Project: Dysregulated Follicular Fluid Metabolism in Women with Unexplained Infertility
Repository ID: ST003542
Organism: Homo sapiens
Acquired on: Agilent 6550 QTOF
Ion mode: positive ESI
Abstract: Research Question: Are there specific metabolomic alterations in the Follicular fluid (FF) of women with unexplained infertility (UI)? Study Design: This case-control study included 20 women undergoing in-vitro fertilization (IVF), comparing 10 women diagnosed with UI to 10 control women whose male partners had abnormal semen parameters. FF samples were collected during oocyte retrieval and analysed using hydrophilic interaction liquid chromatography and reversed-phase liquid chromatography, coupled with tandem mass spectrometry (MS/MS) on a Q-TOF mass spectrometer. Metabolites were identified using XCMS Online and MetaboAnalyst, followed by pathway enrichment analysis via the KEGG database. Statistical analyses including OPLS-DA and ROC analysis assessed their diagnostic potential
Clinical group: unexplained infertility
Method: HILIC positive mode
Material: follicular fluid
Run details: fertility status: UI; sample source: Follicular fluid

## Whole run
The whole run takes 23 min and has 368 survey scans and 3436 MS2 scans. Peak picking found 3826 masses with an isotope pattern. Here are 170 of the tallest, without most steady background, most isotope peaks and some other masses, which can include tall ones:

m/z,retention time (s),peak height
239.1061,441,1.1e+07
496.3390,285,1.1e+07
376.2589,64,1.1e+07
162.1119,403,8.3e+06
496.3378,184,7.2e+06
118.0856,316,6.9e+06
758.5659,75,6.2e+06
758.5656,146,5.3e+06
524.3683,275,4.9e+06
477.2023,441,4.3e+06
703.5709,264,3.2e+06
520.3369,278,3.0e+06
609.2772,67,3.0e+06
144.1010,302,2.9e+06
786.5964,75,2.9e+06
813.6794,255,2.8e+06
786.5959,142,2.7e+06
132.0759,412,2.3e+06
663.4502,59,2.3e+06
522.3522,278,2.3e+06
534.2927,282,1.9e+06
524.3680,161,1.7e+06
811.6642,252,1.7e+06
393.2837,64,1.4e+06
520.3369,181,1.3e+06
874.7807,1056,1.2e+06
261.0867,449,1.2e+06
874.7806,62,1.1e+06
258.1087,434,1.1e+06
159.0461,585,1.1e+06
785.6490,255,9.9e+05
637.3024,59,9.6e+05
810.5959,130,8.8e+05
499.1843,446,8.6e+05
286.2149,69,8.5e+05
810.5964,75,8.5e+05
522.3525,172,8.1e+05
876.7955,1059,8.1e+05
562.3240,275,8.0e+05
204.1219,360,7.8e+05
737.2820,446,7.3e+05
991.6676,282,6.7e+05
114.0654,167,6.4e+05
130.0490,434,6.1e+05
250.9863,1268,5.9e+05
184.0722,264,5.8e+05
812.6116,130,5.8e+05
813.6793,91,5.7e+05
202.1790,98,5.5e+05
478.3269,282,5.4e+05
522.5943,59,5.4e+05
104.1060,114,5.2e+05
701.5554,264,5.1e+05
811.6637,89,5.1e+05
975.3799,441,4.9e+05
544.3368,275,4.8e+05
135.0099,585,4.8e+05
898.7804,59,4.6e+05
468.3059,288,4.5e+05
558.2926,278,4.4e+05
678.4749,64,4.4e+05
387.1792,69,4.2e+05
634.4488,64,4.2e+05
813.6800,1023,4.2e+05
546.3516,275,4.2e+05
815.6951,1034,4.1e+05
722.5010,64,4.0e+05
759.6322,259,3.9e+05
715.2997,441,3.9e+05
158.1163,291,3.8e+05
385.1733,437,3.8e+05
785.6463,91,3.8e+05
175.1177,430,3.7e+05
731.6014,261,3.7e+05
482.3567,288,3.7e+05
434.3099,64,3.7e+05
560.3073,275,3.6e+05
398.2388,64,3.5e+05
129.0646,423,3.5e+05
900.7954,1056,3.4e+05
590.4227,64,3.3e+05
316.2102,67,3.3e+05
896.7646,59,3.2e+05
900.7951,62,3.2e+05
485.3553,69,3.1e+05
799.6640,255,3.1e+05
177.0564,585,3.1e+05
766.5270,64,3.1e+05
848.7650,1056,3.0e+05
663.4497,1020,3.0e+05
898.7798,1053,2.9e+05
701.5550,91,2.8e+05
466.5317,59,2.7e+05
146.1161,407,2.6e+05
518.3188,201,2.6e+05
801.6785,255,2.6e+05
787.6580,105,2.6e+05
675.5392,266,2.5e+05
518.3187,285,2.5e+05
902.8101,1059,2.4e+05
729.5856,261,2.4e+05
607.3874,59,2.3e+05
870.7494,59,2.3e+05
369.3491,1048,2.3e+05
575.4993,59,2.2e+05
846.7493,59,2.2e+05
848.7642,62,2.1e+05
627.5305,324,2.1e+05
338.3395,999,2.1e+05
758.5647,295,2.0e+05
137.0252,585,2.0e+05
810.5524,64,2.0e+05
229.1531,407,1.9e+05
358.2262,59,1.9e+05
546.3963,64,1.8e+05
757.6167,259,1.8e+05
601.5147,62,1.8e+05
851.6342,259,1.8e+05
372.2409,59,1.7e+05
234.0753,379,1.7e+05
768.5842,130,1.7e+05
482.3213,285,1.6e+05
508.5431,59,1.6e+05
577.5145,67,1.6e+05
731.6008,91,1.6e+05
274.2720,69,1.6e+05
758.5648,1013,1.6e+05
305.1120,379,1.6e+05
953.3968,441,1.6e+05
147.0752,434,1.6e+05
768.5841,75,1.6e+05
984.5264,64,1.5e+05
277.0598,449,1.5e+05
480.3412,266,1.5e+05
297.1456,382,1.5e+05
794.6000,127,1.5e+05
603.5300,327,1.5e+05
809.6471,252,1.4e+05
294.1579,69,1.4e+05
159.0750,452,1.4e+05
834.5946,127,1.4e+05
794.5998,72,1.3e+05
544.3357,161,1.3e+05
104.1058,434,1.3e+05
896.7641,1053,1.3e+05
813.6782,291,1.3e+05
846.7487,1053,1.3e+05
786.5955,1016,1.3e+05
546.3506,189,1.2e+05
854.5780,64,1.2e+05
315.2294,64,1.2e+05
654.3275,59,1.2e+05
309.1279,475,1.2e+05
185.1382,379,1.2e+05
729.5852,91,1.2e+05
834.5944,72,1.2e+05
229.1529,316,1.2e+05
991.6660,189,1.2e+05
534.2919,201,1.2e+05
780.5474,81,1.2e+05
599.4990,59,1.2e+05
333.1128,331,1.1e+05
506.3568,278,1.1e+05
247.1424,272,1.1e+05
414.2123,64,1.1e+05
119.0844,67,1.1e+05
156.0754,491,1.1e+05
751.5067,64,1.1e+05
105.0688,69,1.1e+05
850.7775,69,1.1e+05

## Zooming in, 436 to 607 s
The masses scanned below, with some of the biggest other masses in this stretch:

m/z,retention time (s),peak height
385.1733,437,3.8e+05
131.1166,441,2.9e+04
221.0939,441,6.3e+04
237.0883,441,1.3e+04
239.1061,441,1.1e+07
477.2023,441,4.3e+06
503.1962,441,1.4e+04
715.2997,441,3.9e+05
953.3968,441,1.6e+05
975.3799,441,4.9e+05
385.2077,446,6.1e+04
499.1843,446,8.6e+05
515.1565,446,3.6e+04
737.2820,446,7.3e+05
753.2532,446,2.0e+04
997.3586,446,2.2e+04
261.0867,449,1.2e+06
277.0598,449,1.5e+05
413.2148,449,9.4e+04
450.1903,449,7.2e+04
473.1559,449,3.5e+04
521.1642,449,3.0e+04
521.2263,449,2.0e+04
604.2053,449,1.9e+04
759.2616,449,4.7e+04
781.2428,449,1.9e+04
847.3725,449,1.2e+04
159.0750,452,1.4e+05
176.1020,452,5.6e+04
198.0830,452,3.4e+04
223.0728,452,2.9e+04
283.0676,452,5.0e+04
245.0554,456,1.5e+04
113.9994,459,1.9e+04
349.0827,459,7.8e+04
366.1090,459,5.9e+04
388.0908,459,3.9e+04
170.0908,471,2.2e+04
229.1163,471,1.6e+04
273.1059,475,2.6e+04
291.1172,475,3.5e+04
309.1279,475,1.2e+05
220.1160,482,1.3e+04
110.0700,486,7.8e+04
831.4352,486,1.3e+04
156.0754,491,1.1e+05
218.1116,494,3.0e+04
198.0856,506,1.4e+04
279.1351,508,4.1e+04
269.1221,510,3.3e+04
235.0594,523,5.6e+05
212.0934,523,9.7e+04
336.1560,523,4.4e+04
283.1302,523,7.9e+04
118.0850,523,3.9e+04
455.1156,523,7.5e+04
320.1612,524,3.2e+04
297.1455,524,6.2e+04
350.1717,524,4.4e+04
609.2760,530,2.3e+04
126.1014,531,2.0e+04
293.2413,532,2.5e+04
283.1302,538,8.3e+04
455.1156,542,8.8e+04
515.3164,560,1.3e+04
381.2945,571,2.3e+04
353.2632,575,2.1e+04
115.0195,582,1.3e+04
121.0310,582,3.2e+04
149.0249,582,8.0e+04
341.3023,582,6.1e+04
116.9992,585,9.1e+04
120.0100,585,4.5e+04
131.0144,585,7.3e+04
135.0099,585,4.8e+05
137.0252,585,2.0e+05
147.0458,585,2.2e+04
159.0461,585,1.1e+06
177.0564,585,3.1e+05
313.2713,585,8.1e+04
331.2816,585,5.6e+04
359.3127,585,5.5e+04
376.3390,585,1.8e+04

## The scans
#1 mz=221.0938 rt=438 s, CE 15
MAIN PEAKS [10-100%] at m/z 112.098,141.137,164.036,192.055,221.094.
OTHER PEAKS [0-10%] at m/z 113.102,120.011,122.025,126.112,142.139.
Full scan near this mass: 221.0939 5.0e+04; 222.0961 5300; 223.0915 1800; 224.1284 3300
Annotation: Best ion formula, uncertain: C8H17N2O3S+.
Possible structures (probability): 0.09 4-(2-Hydroxyethyl)-1-piperazineethanesulfonic acid, O=S(=O)(O)CCN1CCN(CCO)CC1 as [M+H-H2O]+ | 0.03 C=CN1CCN(CCS(=O)(=O)O)CC1 as [M+H]+ (in silico) | 0.88 something else
Peaks: 141.137: C8H17N2+ | 164.036: C5H10NO3S+ | 221.094: C8H17N2O3S+ precursor

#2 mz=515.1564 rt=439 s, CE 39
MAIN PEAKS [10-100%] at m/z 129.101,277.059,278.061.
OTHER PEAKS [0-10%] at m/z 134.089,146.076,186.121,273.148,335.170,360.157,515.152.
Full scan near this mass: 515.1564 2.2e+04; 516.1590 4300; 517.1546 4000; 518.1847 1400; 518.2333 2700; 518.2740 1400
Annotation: Ion formula C16H36KN4O8S2+; adduct and structure open. This ion alone may not settle the call.
Peaks: 129.101: C6H13N2O+ | 186.121: C8H16N3O2+ | 360.157: C15H31KNO4S+ | 515.152: C16H36KN4O8S2+ precursor

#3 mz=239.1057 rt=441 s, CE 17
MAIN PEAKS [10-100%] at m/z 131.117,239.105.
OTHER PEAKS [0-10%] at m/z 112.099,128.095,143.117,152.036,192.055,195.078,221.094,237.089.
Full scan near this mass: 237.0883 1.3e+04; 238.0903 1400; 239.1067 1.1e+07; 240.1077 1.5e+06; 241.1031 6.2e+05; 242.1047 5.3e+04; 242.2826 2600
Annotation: Small ions: 143.117 C7H15N2O+, 131.117 C6H15N2O+.

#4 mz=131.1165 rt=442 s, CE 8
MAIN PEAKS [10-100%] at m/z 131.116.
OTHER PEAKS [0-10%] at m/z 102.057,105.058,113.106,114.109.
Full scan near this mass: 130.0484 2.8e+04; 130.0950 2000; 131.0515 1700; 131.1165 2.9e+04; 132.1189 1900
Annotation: Best ion formula, uncertain: C6H15N2O+. Possibly formed in the source.

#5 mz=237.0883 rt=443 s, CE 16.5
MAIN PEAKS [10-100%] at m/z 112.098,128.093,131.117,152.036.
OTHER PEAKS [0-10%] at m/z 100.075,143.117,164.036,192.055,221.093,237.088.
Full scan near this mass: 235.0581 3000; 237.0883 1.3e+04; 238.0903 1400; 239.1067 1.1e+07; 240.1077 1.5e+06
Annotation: Best ion formula, uncertain: C16H13O2+. Possibly formed in the source. Much of the strong signal is not assigned to this ion.

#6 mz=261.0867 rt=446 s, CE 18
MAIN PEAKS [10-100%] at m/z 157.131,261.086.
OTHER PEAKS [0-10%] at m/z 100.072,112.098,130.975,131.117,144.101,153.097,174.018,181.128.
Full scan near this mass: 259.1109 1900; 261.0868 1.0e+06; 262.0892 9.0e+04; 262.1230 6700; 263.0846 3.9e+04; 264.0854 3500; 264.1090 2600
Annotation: [M+Na]+ of C8H18N2O4S; probably 4-(2-Hydroxyethyl)-1-piperazineethanesulfonic acid, O=S(=O)(O)CCN1CCN(CCO)CC1 or a near isomer. Class: Diazinanes.
Possible structures for C8H18N2O4S [M+Na]+ (probability): 0.45 4-(2-Hydroxyethyl)-1-piperazineethanesulfonic acid, O=S(=O)(O)CCN1CCN(CCO)CC1 | 0.55 something else
Peaks: 130.975: C2H4NaO3S+ | 131.117: C6H15N2O+ | 144.101: C7H14NO2+ | 157.131: C8H17N2O+ | 174.018: C4H9NNaO3S+ | 261.086: C8H18N2NaO4S+ precursor

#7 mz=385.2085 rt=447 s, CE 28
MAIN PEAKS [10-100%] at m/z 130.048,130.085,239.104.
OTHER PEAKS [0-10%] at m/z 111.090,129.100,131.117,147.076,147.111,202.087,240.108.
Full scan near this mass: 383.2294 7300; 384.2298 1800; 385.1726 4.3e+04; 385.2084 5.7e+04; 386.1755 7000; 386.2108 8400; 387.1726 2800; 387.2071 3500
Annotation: Candidate ion formulas, none certain: C22H29N2O4+ 0.10. Small ions: 147.111 C6H15N2O2+, 131.117 C6H15N2O+, 130.085 C6H12NO2+.

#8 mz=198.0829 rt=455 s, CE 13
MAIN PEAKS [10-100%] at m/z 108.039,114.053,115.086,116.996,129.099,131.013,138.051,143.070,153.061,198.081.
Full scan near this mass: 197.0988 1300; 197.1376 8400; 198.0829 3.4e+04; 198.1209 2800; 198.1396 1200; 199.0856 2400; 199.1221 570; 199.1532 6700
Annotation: Mass differences fit CH3NO to 153.061.

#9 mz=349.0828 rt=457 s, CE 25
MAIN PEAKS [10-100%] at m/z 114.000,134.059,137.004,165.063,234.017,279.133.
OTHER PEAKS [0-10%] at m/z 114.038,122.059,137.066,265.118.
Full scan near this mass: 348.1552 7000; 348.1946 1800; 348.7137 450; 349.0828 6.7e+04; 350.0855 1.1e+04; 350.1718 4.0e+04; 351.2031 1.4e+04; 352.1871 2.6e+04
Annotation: Ion C16H17N2O5S+, likely [M+H]+ of C16H16N2O5S; structure open.
Peaks: 114.000: C4H4NOS+ | 122.059: C7H8NO+ | 134.059: C8H8NO+ | 137.004: C7H5OS+ | 165.063: C8H9N2O2+

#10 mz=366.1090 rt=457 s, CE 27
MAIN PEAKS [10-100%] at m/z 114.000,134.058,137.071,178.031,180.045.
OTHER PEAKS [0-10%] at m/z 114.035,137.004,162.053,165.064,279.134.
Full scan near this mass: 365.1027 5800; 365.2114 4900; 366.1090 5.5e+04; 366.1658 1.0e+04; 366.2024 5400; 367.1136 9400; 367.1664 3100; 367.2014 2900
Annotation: [M+H]+ of C16H19N3O5S; a weak lead is Amoxicillin, CC1(C)SC2C(NC(=O)C(N)c3ccc(O)cc3)C(=O)N2C1C(=O)O or something close to it. Class: Peptidomimetics.
Peaks: 114.000: C4H4NOS+ | 114.035: C5H8NS+ | 134.058: C8H8NO+ | 137.004: C7H5OS+ | 137.071: C7H9N2O+ | 162.053: C9H8NO2+ | 165.064: C8H9N2O2+

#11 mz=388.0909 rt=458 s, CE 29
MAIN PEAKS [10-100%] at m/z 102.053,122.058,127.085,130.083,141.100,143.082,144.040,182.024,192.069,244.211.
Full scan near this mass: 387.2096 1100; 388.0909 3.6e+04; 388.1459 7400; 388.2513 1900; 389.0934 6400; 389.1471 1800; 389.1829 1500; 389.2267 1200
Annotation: Elutes with scan 10, and the two masses fit one molecule, C16H19N3O5S, as [M+H]+ there and [M+Na]+ here. [M+Na]+ of C16H19N3O5S; a weak lead is Amoxicillin, CC1(C)SC2C(NC(=O)C(N)c3ccc(O)cc3)C(=O)N2C1C(=O)O or something close to it. Class: Peptidomimetics. This ion alone may not settle the call.
Peaks: 102.053: C4H8NO2+ | 127.085: C6H11N2O+ | 144.040: C7H7NNaO+ | 182.024: C6H9NNaO2S+ | 192.069: C10H12N2S+•

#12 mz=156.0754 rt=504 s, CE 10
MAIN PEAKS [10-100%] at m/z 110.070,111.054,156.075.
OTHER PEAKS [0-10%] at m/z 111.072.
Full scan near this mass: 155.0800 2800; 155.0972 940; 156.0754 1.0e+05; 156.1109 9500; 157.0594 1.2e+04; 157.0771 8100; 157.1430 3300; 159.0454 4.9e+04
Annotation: histidine, NC(Cc1c[nH]cn1)C(=O)O; C6H9N3O2, [M+H]+. No standard was run.
Possible structures for C6H9N3O2 [M+H]+ (probability): 0.91 histidine, NC(Cc1c[nH]cn1)C(=O)O | 0.09 something else
Peaks: 110.070: C5H8N3+ histidine immonium | 111.054: C5H7N2O+ | 156.075: C6H10N3O2+ precursor

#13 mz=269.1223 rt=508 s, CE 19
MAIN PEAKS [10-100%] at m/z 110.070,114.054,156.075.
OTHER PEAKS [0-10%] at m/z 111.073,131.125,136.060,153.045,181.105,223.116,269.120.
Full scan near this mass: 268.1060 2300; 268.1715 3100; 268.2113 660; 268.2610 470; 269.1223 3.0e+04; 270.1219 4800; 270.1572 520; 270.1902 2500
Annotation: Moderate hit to N-Acetyl-L-carnosine, CC(=O)NCCC(=O)NC(Cc1cnc[nH]1)C(=O)O; C11H16N4O4 as [M+H]+. The formula is firmer than the structure. Class: Organic acids and derivatives / Peptidomimetics.
Peaks: 110.070: C5H8N3+ | 114.054: C5H8NO2+ | 156.075: C6H10N3O2+ | 223.116: C10H15N4O2+ | 269.120: C11H17N4O4+ precursor

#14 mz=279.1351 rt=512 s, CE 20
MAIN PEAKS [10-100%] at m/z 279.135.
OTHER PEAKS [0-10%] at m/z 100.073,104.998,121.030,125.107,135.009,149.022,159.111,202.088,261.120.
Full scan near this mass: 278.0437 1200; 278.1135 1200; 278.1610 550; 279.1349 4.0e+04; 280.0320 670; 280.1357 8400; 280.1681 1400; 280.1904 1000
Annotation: Small ions: 159.111 C7H15N2O2+.

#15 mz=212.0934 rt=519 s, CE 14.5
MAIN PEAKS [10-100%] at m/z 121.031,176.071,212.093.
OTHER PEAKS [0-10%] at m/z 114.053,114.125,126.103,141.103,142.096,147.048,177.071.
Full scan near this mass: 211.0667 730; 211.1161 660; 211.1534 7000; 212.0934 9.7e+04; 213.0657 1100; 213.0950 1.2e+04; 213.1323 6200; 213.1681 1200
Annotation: Mass differences fit 2 H2O to 176.071, C3H9NO2 to 121.031.

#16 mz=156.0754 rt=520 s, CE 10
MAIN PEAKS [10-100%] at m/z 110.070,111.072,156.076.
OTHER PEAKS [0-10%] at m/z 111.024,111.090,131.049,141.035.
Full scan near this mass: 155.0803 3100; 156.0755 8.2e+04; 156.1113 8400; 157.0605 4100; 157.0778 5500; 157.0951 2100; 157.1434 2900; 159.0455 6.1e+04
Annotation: Likely histidine, NC(Cc1c[nH]cn1)C(=O)O (C6H9N3O2, [M+H]+). Class: Carboxylic acids and derivatives.
Possible structures for C6H9N3O2 [M+H]+ (probability): 0.76 histidine, NC(Cc1c[nH]cn1)C(=O)O | 0.04 2-(2-amino-1H-imidazol-5-yl)propanoic acid, CC(C(=O)O)c1cnc(N)[nH]1 | 0.20 something else
Peaks: 110.070: C5H8N3+ histidine immonium | 156.076: C6H10N3O2+ precursor

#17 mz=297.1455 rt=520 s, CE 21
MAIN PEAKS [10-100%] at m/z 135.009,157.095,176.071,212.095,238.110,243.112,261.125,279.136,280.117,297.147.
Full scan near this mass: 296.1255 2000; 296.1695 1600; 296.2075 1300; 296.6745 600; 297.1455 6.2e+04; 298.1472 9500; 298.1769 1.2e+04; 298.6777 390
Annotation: No annotation.

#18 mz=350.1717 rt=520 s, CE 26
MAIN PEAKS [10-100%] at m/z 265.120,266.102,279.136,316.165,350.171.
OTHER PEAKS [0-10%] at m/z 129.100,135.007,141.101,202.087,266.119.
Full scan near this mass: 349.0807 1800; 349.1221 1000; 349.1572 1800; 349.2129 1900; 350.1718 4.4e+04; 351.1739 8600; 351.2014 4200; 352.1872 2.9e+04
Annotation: Reads as iron adduct ion (FeC15H34O5+).

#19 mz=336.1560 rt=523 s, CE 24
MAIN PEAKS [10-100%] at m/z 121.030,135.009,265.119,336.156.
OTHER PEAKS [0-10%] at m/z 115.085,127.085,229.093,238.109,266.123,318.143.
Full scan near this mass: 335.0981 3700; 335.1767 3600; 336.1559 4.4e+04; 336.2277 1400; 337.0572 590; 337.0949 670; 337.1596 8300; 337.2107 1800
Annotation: Candidate ion formulas, none certain: C13H26N3O5S+ 0.15. Small ions: 115.085 C5H11N2O+.

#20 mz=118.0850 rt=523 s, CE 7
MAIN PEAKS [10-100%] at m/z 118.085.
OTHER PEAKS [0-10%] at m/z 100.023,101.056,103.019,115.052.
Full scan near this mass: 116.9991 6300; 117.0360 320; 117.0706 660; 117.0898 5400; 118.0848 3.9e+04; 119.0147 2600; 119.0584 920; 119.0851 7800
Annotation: Ion formula C5H12NO2+; adduct and structure open. A better scan would help confirm this.

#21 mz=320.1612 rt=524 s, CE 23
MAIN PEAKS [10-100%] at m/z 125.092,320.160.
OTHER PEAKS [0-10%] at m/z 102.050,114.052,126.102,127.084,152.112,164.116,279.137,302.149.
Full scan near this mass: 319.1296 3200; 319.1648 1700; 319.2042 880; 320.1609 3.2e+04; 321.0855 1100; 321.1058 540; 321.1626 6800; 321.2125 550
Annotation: Mass differences fit H2O to 302.149. Small ions: 126.102 C6H12N3+.

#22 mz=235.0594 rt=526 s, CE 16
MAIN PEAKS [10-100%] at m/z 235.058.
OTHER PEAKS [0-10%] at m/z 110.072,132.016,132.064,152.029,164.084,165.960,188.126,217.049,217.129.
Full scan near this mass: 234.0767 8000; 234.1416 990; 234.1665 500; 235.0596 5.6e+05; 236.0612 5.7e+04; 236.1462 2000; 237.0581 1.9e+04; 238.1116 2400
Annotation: Mass differences fit H2O to 217.049. Small ions: 132.064 C5H10NO3+.

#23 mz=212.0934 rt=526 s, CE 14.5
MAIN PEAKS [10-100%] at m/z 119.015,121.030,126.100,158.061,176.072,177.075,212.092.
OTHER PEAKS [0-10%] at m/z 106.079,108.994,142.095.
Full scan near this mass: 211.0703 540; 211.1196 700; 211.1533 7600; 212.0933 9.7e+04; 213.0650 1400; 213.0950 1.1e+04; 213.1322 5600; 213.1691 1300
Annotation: Candidate ion formulas, none certain: C7H18NO4S+ 0.44. Mass differences fit 2 H2O to 176.072, 3 H2O to 158.061, C3H9NO2 to 121.030.

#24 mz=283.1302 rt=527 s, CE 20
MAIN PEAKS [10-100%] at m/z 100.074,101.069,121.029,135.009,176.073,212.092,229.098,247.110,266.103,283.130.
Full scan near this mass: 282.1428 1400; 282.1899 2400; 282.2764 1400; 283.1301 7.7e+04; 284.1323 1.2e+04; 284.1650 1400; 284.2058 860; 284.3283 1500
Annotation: Ion C10H23N2O5S+, likely [M+H]+ of C10H22N2O5S; structure open.
Peaks: 100.074: C5H10NO+ | 101.069: C4H9N2O+ | 135.009: C4H7O3S+ | 176.073: C7H14NO2S+ | 212.092: C7H18NO4S+ | 229.098: C10H17N2O2S+ | 247.110: C10H19N2O3S+ | 266.103: C10H20NO5S+ | 283.130: C10H23N2O5S+ precursor

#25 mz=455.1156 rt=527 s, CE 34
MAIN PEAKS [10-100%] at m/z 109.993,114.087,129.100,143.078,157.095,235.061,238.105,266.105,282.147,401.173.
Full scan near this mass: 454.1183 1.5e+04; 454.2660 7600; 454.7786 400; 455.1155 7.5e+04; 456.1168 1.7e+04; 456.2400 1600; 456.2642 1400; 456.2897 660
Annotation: Unassigned.

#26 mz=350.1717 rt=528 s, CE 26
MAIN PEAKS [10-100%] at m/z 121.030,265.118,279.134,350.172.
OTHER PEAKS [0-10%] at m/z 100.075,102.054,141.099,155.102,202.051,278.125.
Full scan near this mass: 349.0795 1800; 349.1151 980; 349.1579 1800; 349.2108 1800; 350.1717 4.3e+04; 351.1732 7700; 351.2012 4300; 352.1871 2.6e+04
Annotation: Small ions: 102.054 C4H8NO2+, 100.075 C5H10NO+.

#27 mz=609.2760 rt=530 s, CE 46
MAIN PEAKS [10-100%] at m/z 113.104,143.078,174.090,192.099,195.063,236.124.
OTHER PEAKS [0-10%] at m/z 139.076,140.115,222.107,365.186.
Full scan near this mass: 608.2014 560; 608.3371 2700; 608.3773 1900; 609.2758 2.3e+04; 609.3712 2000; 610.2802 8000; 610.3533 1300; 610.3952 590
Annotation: Likely Reserpine, COC(=O)C1C2CC3c4[nH]c5cc(OC)ccc5c4CCN3CC2CC(OC(=O)c2cc(OC)c(OC)c(OC)c2)C1OC (C33H40N2O9, [M+H]+).
Possible structures for C33H40N2O9 [M+H]+ (probability): 0.73 Reserpine, COC(=O)C1C2CC3c4[nH]c5cc(OC)ccc5c4CCN3CC2CC(OC(=O)c2cc(OC)c(OC)c(OC)c2)C1OC | 0.21 Methoserpidine, COC(=O)C1C2CC3c4[nH]c5ccc(OC)cc5c4CCN3CC2CC(OC(=O)c2cc(OC)c(OC)c(OC)c2)C1OC | 0.06 something else
Peaks: 174.090: C11H12NO+ | 192.099: C11H14NO2+ | 195.063: C10H11O4+ | 365.186: C27H25O+

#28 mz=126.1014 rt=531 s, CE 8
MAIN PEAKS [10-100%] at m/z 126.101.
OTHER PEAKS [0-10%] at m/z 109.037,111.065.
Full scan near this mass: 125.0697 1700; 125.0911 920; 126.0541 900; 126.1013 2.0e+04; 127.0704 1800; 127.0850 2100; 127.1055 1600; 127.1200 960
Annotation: Ion formula C6H12N3+; adduct and structure open. A better scan would help confirm this.

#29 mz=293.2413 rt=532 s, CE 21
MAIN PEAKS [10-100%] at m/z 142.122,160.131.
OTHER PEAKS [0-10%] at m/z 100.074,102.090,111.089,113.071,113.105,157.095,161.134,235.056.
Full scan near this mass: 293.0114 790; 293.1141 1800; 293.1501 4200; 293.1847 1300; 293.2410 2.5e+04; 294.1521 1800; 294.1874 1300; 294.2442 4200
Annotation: Tentatively Edetol, CC(O)CN(CCN(CC(C)O)CC(C)O)CC(C)O (C14H32N2O4, [M+H]+). This spectrum alone may not be enough to confirm it.
Possible structures for C14H32N2O4 [M+H]+ (probability): 0.62 Edetol, CC(O)CN(CCN(CC(C)O)CC(C)O)CC(C)O | 0.38 something else
Peaks: 102.090: C5H12NO+ | 113.071: C5H9N2O+ | 142.122: C8H16NO+ | 157.095: C7H13N2O2+ | 160.131: C8H18NO2+

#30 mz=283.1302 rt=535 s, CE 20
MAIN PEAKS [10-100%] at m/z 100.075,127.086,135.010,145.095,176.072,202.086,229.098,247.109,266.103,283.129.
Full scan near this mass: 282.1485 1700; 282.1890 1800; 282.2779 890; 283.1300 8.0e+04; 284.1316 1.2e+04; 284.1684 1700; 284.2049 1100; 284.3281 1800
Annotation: Ion C10H23N2O5S+, likely [M+H]+ of C10H22N2O5S; structure open.
Peaks: 100.075: C5H10NO+ | 127.086: C6H11N2O+ | 135.010: C4H7O3S+ | 145.095: C6H13N2O2+ | 176.072: C7H14NO2S+ | 229.098: C10H17N2O2S+ | 247.109: C10H19N2O3S+ | 266.103: C10H20NO5S+ | 283.129: C10H23N2O5S+ precursor

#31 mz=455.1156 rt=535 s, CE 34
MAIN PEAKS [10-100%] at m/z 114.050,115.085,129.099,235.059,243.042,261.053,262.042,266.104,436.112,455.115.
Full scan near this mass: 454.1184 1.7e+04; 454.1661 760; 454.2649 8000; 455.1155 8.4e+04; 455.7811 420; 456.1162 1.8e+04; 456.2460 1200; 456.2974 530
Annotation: No confident match or formula.

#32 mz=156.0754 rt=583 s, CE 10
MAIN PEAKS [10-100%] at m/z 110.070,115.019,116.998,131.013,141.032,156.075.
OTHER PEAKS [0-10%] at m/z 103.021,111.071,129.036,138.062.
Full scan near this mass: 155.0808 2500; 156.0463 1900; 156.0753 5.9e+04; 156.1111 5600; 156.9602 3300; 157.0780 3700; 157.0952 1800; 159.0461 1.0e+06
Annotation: histidine, NC(Cc1c[nH]cn1)C(=O)O; C6H9N3O2, [M+H]+. No standard was run. Class: Carboxylic acids and derivatives.
Possible structures for C6H9N3O2 [M+H]+ (probability): 0.91 histidine, NC(Cc1c[nH]cn1)C(=O)O | 0.09 something else
Peaks: 110.070: C5H8N3+ histidine immonium | 156.075: C6H10N3O2+ precursor

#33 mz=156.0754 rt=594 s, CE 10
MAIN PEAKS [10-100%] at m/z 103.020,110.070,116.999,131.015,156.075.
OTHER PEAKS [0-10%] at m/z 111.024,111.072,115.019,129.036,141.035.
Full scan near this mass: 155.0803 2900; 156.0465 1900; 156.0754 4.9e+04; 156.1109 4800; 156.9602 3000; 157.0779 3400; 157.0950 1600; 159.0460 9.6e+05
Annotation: histidine, NC(Cc1c[nH]cn1)C(=O)O; C6H9N3O2, [M+H]+. No standard was run. Class: Carboxylic acids and derivatives.
Possible structures for C6H9N3O2 [M+H]+ (probability): 0.91 histidine, NC(Cc1c[nH]cn1)C(=O)O | 0.09 something else
Peaks: 110.070: C5H8N3+ histidine immonium | 156.075: C6H10N3O2+ precursor

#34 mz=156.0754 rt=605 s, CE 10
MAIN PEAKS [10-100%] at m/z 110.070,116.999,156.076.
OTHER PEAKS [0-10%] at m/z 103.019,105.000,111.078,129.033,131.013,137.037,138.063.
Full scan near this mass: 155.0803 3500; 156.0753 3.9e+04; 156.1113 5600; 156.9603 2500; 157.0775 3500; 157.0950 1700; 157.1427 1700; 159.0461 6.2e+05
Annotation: histidine, NC(Cc1c[nH]cn1)C(=O)O; C6H9N3O2, [M+H]+. No standard was run. Class: Carboxylic acids and derivatives.
Possible structures for C6H9N3O2 [M+H]+ (probability): 0.90 histidine, NC(Cc1c[nH]cn1)C(=O)O | 0.10 something else
Peaks: 110.070: C5H8N3+ histidine immonium | 156.076: C6H10N3O2+ precursor

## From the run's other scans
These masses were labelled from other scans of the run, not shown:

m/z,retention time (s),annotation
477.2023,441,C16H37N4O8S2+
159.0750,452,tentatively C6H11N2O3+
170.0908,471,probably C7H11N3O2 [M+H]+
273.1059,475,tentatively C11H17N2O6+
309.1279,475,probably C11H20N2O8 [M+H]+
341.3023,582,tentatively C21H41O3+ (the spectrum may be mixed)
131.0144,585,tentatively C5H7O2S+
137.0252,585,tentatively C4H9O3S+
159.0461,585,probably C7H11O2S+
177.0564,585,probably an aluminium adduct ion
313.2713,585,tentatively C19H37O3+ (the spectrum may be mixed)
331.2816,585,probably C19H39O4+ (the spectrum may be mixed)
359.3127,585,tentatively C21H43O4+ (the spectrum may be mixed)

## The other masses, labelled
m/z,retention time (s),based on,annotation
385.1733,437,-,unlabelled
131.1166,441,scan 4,tentatively C6H15N2O+
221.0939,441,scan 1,tentatively C8H17N2O3S+
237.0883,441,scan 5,tentatively C16H13O2+ (the spectrum may be mixed)
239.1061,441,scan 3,unlabelled
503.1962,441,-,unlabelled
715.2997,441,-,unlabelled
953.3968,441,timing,probably [2M+H]+ of the molecule that gives 477.2023 (C16H36N4O8S2)
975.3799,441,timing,probably [2M+Na]+ of the molecule that gives 477.2023 (C16H36N4O8S2)
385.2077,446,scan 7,unlabelled
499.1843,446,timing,"probably [2M+Na]+ of the molecule that gives 261.0867 (C8H18N2O4S), usually a lab contaminant"
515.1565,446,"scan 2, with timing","probably [2M+K]+ of the molecule that gives 261.0867 (C8H18N2O4S), usually a lab contaminant"
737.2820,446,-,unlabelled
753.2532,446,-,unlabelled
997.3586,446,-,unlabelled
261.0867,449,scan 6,"likely 4-(2-Hydroxyethyl)-1-piperazineethanesulfonic acid or an isomer, C8H18N2O4S [M+Na]+, usually a lab contaminant"
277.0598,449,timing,"probably [M+K]+ of the molecule that gives 261.0867 (C8H18N2O4S), usually a lab contaminant"
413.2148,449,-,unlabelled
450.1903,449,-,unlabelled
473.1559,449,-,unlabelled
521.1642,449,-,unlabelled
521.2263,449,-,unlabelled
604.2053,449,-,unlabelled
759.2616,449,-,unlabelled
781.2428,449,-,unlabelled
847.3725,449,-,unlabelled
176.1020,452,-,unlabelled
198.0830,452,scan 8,unlabelled
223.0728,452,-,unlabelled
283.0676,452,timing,"probably [M+2Na-H]+ of the molecule that gives 261.0867 (C8H18N2O4S), usually a lab contaminant"
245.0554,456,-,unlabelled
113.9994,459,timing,probably an in-source fragment of the molecule that gives 366.1090 (tentatively Amoxicillin or an isomer)
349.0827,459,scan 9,probably C16H16N2O5S [M+H]+
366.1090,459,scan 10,"tentatively Amoxicillin or an isomer, C16H19N3O5S [M+H]+"
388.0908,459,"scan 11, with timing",probably [M+Na]+ of the molecule that gives 366.1090 (tentatively Amoxicillin or an isomer)
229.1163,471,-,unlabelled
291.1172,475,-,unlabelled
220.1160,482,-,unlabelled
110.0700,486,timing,probably an in-source fragment of the molecule that gives 156.0754 (histidine)
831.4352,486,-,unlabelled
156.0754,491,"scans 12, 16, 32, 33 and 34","histidine, C6H9N3O2 [M+H]+"
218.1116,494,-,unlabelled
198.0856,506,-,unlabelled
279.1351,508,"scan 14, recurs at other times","unlabelled (perhaps background, or a peak's tail)"
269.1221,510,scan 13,"tentatively N-Acetyl-L-carnosine or an isomer, C11H16N4O4 [M+H]+"
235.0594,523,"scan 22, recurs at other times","unlabelled (perhaps background, or a peak's tail)"
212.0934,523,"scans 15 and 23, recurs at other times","unlabelled (perhaps background, or a peak's tail)"
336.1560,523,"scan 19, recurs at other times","unlabelled (perhaps background, or a peak's tail)"
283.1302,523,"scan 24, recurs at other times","probably C10H22N2O5S [M+H]+ (perhaps background, or a peak's tail)"
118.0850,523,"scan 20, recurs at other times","probably C5H12NO2+ (perhaps background, or a peak's tail)"
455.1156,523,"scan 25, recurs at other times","unlabelled (perhaps background, or a peak's tail)"
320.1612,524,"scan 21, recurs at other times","unlabelled (perhaps background, or a peak's tail)"
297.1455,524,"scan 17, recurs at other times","unlabelled (perhaps background, or a peak's tail)"
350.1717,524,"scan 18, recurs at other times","probably an iron adduct ion (perhaps background, or a peak's tail)"
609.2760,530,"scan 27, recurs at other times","likely Reserpine, C33H40N2O9 [M+H]+, often an added standard (perhaps background, or a peak's tail)"
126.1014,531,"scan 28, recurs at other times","probably C6H12N3+ (perhaps background, or a peak's tail)"
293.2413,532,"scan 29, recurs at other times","tentatively Edetol, C14H32N2O4 [M+H]+, usually a lab contaminant (perhaps background, or a peak's tail)"
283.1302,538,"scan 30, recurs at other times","probably C10H22N2O5S [M+H]+ (perhaps background, or a peak's tail)"
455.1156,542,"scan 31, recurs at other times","unlabelled (perhaps background, or a peak's tail)"
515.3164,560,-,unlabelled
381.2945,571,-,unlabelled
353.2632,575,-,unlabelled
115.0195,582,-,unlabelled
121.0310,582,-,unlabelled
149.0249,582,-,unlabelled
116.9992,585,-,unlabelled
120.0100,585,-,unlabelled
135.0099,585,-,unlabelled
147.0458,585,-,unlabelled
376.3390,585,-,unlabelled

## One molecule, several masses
- At 441 s, 3 masses probably come from one molecule, C16H36N4O8S2: 477.2023 [M+H]+, 953.3968 [2M+H]+ and 975.3799 [2M+Na]+.
- At 449 s, 5 masses probably come from one molecule, likely 4-(2-Hydroxyethyl)-1-piperazineethanesulfonic acid or an isomer (C8H18N2O4S), usually a lab contaminant: 261.0867 [M+Na]+, 277.0598 [M+K]+, 283.0676 [M+2Na-H]+, 499.1843 [2M+Na]+ and 515.1565 [2M+K]+.
- At 459 s, 3 masses probably come from one molecule, tentatively Amoxicillin or an isomer (C16H19N3O5S): 366.1090 [M+H]+, 388.0908 [M+Na]+ and 113.9994 fragment.
- At 491 s, 2 masses probably come from one molecule, histidine (C6H9N3O2): 156.0754 [M+H]+ and 110.0700 fragment.